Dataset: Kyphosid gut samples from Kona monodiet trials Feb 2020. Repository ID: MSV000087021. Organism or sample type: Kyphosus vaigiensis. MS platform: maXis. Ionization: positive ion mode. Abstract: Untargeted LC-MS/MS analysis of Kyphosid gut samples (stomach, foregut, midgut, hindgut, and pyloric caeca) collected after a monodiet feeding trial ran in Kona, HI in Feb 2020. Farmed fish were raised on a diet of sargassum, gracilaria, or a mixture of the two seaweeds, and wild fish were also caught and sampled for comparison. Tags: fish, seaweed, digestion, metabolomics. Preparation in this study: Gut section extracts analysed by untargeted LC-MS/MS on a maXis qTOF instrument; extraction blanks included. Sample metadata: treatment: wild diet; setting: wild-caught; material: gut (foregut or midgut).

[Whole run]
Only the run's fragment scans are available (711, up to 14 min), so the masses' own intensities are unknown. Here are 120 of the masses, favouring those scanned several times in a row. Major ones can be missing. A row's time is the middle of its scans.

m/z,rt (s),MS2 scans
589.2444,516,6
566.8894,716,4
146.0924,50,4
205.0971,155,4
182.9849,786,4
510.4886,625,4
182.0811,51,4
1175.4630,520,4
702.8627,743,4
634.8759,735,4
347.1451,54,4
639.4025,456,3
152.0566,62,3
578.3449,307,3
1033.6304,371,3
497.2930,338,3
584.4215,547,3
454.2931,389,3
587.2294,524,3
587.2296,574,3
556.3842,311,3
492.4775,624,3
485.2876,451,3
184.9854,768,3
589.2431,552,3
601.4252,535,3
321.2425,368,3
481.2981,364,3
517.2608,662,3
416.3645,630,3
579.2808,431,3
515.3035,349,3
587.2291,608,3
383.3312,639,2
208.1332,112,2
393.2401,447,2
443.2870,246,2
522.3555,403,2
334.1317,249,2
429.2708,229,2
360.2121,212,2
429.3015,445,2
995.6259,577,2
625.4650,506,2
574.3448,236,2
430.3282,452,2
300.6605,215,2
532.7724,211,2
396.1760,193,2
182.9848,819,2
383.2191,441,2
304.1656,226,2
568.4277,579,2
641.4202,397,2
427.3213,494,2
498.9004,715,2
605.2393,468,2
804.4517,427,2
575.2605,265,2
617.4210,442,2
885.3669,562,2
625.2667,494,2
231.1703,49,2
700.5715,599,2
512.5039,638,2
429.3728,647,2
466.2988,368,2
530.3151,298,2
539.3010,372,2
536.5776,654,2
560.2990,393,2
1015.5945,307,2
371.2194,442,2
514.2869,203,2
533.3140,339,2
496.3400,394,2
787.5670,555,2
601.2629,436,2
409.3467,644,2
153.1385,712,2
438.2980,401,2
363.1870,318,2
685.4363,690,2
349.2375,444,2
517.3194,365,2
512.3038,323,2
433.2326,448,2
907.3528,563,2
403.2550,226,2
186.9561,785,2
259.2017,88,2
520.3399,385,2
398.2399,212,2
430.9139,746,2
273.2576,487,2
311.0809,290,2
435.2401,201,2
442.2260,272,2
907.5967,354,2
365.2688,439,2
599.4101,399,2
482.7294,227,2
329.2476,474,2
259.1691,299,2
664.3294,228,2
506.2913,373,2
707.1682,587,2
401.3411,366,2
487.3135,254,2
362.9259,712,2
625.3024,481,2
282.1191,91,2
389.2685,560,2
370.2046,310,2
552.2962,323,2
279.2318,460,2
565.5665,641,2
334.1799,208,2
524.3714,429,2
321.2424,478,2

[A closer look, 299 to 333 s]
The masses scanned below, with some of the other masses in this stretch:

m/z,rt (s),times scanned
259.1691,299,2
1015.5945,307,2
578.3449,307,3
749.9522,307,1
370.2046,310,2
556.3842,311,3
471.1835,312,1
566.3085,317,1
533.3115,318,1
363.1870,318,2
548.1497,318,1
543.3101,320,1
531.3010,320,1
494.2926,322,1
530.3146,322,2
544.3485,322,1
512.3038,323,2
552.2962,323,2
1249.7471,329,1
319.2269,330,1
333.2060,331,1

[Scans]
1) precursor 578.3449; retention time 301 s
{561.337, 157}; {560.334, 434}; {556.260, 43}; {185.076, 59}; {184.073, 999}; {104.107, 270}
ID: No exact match. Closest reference: LPC 18:2 ([M+H]+ 520.3398), shifted by +58.0055 (+C2H2O2). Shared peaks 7, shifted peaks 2. Ion C28H53NO9P+, neutral C28H52NO9P. The formula is firmer than the structure.
Fragment ions:
  104.107 C5H14NO+
  184.073 C5H15NO4P+
  560.334 C28H51NO8P+

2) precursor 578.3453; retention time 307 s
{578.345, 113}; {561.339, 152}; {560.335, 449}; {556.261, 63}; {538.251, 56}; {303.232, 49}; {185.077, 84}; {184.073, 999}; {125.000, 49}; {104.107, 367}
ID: Likely formula C28H52NO9P ([M+H]+, ion C28H53NO9P+). Estimated probability 0.99. Class: Glycerophospholipids.
Fragment ions:
  104.107 C5H14NO+
  125.000 C2H6O4P+
  184.073 C5H15NO4P+
  303.232 C20H31O2+
  560.335 C28H51NO8P+
  578.345 C28H53NO9P+ precursor

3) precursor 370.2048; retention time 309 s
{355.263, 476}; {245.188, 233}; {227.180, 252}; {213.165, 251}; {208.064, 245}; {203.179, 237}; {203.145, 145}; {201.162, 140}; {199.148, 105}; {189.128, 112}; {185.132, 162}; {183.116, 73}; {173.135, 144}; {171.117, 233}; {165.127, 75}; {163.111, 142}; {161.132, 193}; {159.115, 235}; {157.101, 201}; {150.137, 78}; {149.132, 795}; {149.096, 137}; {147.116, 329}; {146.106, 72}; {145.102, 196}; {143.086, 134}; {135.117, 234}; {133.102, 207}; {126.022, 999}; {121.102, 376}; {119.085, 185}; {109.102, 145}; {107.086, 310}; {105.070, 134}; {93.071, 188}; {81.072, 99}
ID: Composition C19H32NO4S+; not identified further. Estimated probability 0.97.
Fragment ions:
  105.070 C8H9+
  107.086 C8H11+
  109.102 C8H13+
  119.085 C9H11+
  121.102 C9H13+
  126.022 C2H8NO3S+
  133.102 C10H13+
  135.117 C10H15+
  143.086 C11H11+
  145.102 C11H13+
  147.116 C11H15+
  149.096 C10H13O+
  149.132 C11H17+
  157.101 C12H13+
  161.132 C12H17+
  165.127 C11H17O+
  171.117 C13H15+
  183.116 C14H15+
  185.132 C14H17+
  189.128 C13H17O+
  199.148 C15H19+
  203.179 C15H23+
  208.064 C7H14NO4S+
  227.180 C17H23+

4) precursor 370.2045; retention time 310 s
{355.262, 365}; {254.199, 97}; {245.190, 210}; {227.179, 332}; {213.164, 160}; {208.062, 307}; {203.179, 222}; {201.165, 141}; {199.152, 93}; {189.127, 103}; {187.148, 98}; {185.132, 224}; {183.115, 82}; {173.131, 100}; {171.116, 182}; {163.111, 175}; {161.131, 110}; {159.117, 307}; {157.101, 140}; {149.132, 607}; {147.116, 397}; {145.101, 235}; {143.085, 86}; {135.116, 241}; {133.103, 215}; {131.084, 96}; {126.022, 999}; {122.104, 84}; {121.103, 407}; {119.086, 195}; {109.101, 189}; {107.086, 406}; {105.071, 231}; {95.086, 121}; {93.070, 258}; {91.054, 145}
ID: Composition C19H32NO4S+; not identified further. Estimated probability 0.97.
Fragment ions:
  91.054 C7H7+
  93.070 C7H9+
  95.086 C7H11+
  105.071 C8H9+
  107.086 C8H11+
  109.101 C8H13+
  119.086 C9H11+
  126.022 C2H8NO3S+
  135.116 C10H15+
  143.085 C11H11+
  145.101 C11H13+
  147.116 C11H15+
  157.101 C12H13+
  159.117 C12H15+
  185.132 C14H17+
  187.148 C14H19+
  189.127 C13H17O+
  199.152 C12H23S+
  201.165 C15H21+
  203.179 C15H23+
  213.164 C16H21+
  227.179 C17H23+
  245.190 C17H25O+

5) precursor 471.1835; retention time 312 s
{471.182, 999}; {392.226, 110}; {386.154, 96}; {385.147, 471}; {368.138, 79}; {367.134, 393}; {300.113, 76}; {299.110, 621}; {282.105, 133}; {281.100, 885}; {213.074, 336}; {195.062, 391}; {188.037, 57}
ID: [M+Na]+ of C20H32O11, probably CC(O)CC(=O)OC(C)CC(=O)OC(C)CC(=O)OC(C)CC(=O)OC(C)CC(=O)O. Estimated probability 0.77. Class: Carboxylic acids and derivatives.
Possible structures for C20H32O11 [M+Na]+ (probability):
  CC(O)CC(=O)OC(C)CC(=O)OC(C)CC(=O)OC(C)CC(=O)OC(C)CC(=O)O (77%)
  not listed (23%)
Fragment ions:
  195.062 C8H12NaO4+
  213.074 C8H14NaO5+
  281.100 C12H18NaO6+
  299.110 C12H20NaO7+
  385.147 C16H26NaO9+
  471.182 C20H32NaO11+ precursor

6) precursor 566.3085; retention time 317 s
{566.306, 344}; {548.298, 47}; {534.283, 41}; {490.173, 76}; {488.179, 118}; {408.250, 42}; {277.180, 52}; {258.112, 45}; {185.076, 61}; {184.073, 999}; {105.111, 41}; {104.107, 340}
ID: Best ion formula, uncertain: C26H49NO10P+. Estimated probability 0.63.
Fragment ions:
  104.107 C5H14NO+
  184.073 C5H15NO4P+
  258.112 C15H16NO3+
  277.180 C17H25O3+
  534.283 C25H45NO9P+
  548.298 C26H47NO9P+
  566.306 C26H49NO10P+ precursor

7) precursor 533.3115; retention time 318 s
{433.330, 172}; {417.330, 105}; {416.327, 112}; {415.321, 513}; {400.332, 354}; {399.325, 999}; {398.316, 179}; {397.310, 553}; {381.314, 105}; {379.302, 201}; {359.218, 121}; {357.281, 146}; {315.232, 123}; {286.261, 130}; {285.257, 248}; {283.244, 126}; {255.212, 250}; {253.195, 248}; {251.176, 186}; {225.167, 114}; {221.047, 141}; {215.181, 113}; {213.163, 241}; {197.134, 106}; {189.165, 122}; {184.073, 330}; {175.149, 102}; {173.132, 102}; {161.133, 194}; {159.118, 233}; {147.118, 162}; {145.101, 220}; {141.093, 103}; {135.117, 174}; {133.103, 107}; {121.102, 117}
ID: Neutral losses: C6H8O6 to 357.281. Low-mass fragments fit 173.132 C13H17+, 145.101 C11H13+, 135.117 C10H15+, 121.102 C9H13+. No formula scored well. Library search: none.

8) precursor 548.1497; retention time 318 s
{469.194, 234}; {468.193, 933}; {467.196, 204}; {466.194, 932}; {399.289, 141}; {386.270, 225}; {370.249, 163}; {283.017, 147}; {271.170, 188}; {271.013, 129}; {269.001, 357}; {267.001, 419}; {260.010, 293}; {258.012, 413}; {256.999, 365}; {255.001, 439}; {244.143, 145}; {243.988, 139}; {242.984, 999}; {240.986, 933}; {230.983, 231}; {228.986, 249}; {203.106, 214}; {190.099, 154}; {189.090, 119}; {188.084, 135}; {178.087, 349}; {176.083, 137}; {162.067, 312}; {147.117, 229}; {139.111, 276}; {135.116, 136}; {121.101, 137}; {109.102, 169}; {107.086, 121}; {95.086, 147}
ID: Neutral losses: SO3 to 468.193. Low-mass fragments fit 147.117 C11H15+, 135.116 C10H15+, 121.101 C9H13+, 95.086 C7H11+. No formula scored well. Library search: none.

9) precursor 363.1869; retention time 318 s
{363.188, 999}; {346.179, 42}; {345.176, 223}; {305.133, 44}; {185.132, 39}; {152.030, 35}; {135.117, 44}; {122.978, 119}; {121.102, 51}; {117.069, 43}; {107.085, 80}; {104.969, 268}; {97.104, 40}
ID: Neutral losses: H2O to 345.176. Low-mass fragments fit 135.117 C10H15+, 107.085 C8H11+. No formula scored well. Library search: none.

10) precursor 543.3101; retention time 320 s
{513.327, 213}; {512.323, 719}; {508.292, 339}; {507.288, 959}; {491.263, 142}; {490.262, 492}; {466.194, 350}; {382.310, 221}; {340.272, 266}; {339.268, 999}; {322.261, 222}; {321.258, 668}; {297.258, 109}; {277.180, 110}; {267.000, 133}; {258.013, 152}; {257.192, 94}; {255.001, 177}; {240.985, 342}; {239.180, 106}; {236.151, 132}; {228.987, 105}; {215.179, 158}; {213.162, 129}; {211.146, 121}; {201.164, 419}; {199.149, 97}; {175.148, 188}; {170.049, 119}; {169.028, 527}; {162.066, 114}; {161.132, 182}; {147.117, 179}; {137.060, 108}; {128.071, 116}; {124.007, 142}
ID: Neutral losses: 2 H2O to 507.288. Low-mass fragments fit 161.132 C12H17+, 147.117 C11H15+, 137.060 C8H9O2+, 128.071 C6H10NO2+. No formula scored well. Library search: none.

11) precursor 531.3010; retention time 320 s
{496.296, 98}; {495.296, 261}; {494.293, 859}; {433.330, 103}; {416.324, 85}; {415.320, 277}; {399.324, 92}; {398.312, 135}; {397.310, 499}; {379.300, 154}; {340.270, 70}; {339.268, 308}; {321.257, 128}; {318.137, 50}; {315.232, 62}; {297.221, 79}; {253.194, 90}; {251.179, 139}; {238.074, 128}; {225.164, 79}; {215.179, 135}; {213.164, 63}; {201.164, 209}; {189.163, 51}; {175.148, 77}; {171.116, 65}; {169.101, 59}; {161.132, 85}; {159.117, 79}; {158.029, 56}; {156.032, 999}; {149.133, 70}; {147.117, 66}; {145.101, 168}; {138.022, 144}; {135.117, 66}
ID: Best ion formula, uncertain: C27H47O8S+. This scan alone may not settle the call.

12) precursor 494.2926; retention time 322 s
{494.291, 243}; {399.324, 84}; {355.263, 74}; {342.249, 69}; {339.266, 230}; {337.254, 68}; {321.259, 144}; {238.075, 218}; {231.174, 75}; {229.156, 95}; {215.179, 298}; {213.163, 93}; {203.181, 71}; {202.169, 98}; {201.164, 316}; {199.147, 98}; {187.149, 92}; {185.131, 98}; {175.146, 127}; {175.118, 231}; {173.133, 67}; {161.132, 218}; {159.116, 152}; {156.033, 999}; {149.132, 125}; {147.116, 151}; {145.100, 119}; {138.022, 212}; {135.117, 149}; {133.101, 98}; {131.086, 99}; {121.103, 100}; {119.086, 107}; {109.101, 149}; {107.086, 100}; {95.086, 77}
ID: Likely formula C27H47NO7S ([M+H-2H2O]+, ion C27H44NO5S+). Estimated probability 0.94. Class: Steroids and steroid derivatives.
Possible structures for C27H47NO7S [M+H-2H2O]+ (probability):
  CC(CCC(=O)NC(CO)CS(=O)(=O)O)C1CCC2C3C(O)CC4CC(O)CCC4(C)C3CCC12C (in silico) (11%)
  CC(CCC(=O)NCC(O)CS(=O)(=O)O)C1CCC2C3C(O)CC4CC(O)CCC4(C)C3CCC12C (in silico) (8%)
  CC(CCC(=O)NC(CO)CS(=O)(=O)O)C1CCC2C3CCC4CC(O)CCC4(C)C3CC(O)C12C (4%)
  not listed (77%)
Fragment ions:
  95.086 C7H11+
  107.086 C8H11+
  109.101 C8H13+
  119.086 C9H11+
  131.086 C10H11+
  133.101 C10H13+
  135.117 C10H15+
  138.022 C3H8NO3S+
  149.132 C11H17+
  156.033 C3H10NO4S+
  161.132 C12H17+
  173.133 C13H17+
  187.149 C14H19+
  201.164 C15H21+
  213.163 C16H21+
  215.179 C16H23+
  231.174 C16H23O+
  238.075 C8H16NO5S+
  337.254 C24H33O+
  355.263 C24H35O2+
  494.291 C27H44NO5S+ precursor

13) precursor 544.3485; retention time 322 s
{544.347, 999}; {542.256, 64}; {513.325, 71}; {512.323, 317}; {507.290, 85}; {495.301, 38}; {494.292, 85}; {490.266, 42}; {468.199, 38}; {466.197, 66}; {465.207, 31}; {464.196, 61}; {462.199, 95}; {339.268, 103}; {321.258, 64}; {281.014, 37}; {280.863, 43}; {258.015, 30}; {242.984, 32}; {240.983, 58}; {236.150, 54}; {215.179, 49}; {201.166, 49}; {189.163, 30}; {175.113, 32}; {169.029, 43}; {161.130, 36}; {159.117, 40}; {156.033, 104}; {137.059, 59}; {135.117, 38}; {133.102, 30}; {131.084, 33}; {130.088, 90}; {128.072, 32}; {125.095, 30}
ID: Neutral losses: CH4O to 512.323. Low-mass fragments fit 159.117 C12H15+, 135.117 C10H15+. No formula scored well. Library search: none.

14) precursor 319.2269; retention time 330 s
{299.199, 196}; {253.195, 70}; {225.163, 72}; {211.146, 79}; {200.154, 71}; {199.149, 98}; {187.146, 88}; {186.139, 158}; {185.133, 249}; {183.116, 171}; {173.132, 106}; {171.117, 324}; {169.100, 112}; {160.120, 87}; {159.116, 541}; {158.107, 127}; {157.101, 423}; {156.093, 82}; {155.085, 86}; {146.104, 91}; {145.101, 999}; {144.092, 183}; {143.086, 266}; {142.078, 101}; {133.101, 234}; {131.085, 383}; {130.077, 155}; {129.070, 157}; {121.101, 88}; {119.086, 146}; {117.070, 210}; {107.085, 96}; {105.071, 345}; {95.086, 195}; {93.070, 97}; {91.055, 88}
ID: Likely formula C20H30O3 ([M+H]+, ion C20H31O3+). Estimated probability 0.80.
Fragment ions:
  91.055 C7H7+
  93.070 C7H9+
  95.086 C7H11+
  105.071 C8H9+
  107.085 C8H11+
  117.070 C9H9+
  119.086 C9H11+
  121.101 C9H13+
  129.070 C10H9+
  130.077 C10H10+•
  131.085 C10H11+
  133.101 C10H13+
  142.078 C11H10+•
  143.086 C11H11+
  145.101 C11H13+
  155.085 C12H11+
  157.101 C12H13+
  159.116 C12H15+
  171.117 C13H15+
  173.132 C13H17+
  185.133 C14H17+
  199.149 C15H19+
  225.163 C17H21+
  253.195 C19H25+

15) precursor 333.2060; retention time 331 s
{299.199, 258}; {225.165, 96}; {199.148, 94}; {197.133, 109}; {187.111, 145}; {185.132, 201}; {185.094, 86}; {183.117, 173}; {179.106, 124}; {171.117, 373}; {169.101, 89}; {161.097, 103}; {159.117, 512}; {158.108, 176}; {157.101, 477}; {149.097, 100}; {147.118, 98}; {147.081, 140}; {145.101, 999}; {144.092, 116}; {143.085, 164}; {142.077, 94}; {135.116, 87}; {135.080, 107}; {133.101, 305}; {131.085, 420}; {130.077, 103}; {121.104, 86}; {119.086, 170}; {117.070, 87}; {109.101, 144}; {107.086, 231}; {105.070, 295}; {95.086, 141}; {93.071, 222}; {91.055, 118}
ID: Likely formula C20H28O4 ([M+H]+, ion C20H29O4+). Estimated probability 0.82.
Possible structures for C20H28O4 [M+H]+ (probability):
  C=C1CCC=C(C)CC2OC(=O)C(=C)C2CC=C(C)CCC1OO (6%)
  CC(C)c1ccc2c(c1)C(OO)CC1C(C)(C(=O)O)CCCC21C (4%)
  not listed (90%)
Fragment ions:
  91.055 C7H7+
  93.071 C7H9+
  95.086 C7H11+
  105.070 C8H9+
  107.086 C8H11+
  109.101 C8H13+
  117.070 C9H9+
  119.086 C9H11+
  131.085 C10H11+
  133.101 C10H13+
  135.080 C9H11O+
  143.085 C11H11+
  145.101 C11H13+
  147.081 C10H11O+
  147.118 C11H15+
  149.097 C10H13O+
  157.101 C12H13+
  159.117 C12H15+
  161.097 C11H13O+
  169.101 C13H13+
  171.117 C13H15+
  179.106 C11H15O2+
  183.117 C14H15+
  185.132 C14H17+
  187.111 C13H15O+
  197.133 C15H17+
  199.148 C15H19+

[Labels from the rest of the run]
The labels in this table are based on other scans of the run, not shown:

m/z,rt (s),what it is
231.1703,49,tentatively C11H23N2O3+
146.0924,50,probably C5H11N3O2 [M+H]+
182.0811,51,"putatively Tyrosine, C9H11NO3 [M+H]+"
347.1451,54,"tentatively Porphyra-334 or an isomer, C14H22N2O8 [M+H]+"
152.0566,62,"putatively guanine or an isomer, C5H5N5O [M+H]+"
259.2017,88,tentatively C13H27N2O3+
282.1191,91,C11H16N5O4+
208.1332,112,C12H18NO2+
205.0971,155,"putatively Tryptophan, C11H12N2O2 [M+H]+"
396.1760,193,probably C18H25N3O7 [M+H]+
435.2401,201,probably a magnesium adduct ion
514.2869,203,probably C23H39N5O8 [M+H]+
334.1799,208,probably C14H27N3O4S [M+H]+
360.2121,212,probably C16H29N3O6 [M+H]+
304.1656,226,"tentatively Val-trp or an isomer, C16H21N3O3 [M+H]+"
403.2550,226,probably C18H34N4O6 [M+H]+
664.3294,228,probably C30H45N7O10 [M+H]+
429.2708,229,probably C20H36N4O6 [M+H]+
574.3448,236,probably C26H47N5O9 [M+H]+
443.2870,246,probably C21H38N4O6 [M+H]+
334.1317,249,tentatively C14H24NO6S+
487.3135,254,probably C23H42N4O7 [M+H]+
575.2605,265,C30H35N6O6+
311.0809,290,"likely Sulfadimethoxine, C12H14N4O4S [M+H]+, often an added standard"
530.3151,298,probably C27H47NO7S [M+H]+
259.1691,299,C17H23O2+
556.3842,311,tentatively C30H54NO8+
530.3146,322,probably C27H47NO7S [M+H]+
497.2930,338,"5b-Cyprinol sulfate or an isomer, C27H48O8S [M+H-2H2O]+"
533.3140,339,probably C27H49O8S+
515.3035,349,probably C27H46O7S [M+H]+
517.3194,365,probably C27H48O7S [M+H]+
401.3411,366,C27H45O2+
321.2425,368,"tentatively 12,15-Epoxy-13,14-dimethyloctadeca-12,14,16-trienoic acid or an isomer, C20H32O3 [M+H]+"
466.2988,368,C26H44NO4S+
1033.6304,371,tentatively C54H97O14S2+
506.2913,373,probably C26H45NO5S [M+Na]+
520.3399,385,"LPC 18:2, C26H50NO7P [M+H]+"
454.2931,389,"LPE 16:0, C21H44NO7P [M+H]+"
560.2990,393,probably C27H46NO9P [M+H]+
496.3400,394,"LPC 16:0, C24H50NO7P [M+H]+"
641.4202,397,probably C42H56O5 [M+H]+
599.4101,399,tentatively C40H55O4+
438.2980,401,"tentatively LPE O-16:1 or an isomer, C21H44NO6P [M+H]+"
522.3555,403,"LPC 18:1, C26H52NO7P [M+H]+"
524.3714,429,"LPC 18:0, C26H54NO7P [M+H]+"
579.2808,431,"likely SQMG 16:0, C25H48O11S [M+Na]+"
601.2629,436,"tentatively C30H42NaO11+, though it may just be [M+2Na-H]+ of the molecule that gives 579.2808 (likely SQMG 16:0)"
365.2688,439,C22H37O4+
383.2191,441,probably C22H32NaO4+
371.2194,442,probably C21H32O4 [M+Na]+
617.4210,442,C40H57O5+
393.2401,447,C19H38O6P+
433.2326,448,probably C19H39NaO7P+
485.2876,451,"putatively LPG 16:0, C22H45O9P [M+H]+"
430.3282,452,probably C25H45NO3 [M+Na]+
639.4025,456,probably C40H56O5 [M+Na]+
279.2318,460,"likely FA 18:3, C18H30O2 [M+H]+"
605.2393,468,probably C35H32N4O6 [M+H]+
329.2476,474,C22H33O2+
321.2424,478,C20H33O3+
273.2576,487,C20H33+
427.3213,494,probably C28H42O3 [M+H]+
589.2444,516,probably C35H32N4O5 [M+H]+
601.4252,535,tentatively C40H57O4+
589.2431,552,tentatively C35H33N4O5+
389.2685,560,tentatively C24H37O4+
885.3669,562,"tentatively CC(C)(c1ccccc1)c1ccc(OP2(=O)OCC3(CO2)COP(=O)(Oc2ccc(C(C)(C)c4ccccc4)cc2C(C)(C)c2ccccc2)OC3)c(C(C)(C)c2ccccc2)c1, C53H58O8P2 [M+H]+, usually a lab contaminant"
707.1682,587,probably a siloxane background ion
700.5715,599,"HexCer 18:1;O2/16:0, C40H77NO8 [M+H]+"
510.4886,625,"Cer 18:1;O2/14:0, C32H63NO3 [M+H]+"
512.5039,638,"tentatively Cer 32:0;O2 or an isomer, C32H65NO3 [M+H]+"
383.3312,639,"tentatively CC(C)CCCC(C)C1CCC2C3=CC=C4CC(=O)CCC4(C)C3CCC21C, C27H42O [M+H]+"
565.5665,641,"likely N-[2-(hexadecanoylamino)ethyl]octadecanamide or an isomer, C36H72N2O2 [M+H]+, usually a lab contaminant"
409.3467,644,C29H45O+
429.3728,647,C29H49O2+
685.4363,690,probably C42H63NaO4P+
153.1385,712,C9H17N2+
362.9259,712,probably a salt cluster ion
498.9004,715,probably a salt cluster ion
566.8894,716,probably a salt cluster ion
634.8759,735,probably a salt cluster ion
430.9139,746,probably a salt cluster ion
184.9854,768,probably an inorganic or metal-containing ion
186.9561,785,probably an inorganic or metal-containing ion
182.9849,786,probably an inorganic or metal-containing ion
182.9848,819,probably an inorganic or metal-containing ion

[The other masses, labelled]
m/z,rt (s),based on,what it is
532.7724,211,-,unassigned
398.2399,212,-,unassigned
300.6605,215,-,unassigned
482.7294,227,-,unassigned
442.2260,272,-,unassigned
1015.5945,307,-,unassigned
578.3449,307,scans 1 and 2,probably C28H52NO9P [M+H]+
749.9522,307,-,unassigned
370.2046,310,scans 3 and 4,C19H32NO4S+
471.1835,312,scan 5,"likely CC(O)CC(=O)OC(C)CC(=O)OC(C)CC(=O)OC(C)CC(=O)OC(C)CC(=O)O, C20H32O11 [M+Na]+"
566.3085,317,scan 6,tentatively C26H49NO10P+
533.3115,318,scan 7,unassigned
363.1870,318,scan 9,unassigned
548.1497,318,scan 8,unassigned
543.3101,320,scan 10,unassigned
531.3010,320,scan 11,tentatively C27H47O8S+
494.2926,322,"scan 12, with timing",probably [M+H-2H2O]+ of the molecule that gives 530.3146 (C27H47NO7S)
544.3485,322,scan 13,unassigned
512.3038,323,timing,probably [M+H-H2O]+ of the molecule that gives 530.3146 (C27H47NO7S)
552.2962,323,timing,probably [M+Na]+ of the molecule that gives 530.3146 (C27H47NO7S)
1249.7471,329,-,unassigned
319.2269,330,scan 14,probably C20H30O3 [M+H]+
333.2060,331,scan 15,probably C20H28O4 [M+H]+
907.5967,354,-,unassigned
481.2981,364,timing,probably [M+H-2H2O]+ of the molecule that gives 517.3194 (C27H48O7S)
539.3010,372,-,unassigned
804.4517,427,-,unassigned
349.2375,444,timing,probably [M+H]+ of the molecule that gives 371.2194 (C21H32O4)
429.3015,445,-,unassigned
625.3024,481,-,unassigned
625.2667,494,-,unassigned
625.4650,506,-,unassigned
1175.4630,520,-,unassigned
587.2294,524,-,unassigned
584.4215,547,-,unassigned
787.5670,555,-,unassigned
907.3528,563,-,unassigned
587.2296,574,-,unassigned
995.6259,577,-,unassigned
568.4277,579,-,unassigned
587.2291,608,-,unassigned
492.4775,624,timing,probably [M+H-H2O]+ of the molecule that gives 510.4886 (Cer 18:1;O2/14:0)
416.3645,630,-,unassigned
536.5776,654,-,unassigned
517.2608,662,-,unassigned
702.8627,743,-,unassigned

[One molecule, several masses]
- At 322 s, 4 masses probably come from one molecule, C27H47NO7S: 530.3146 [M+H]+, 552.2962 [M+Na]+, 512.3038 [M+H-H2O]+ and 494.2926 [M+H-2H2O]+.
- At 365 s, 2 masses probably come from one molecule, C27H48O7S: 517.3194 [M+H]+ and 481.2981 [M+H-2H2O]+.
- At 442 s, 2 masses probably come from one molecule, C21H32O4: 371.2194 [M+Na]+ and 349.2375 [M+H]+.
- At 625 s, 2 masses probably come from one molecule, Cer 18:1;O2/14:0 (C32H63NO3): 510.4886 [M+H]+ and 492.4775 [M+H-H2O]+.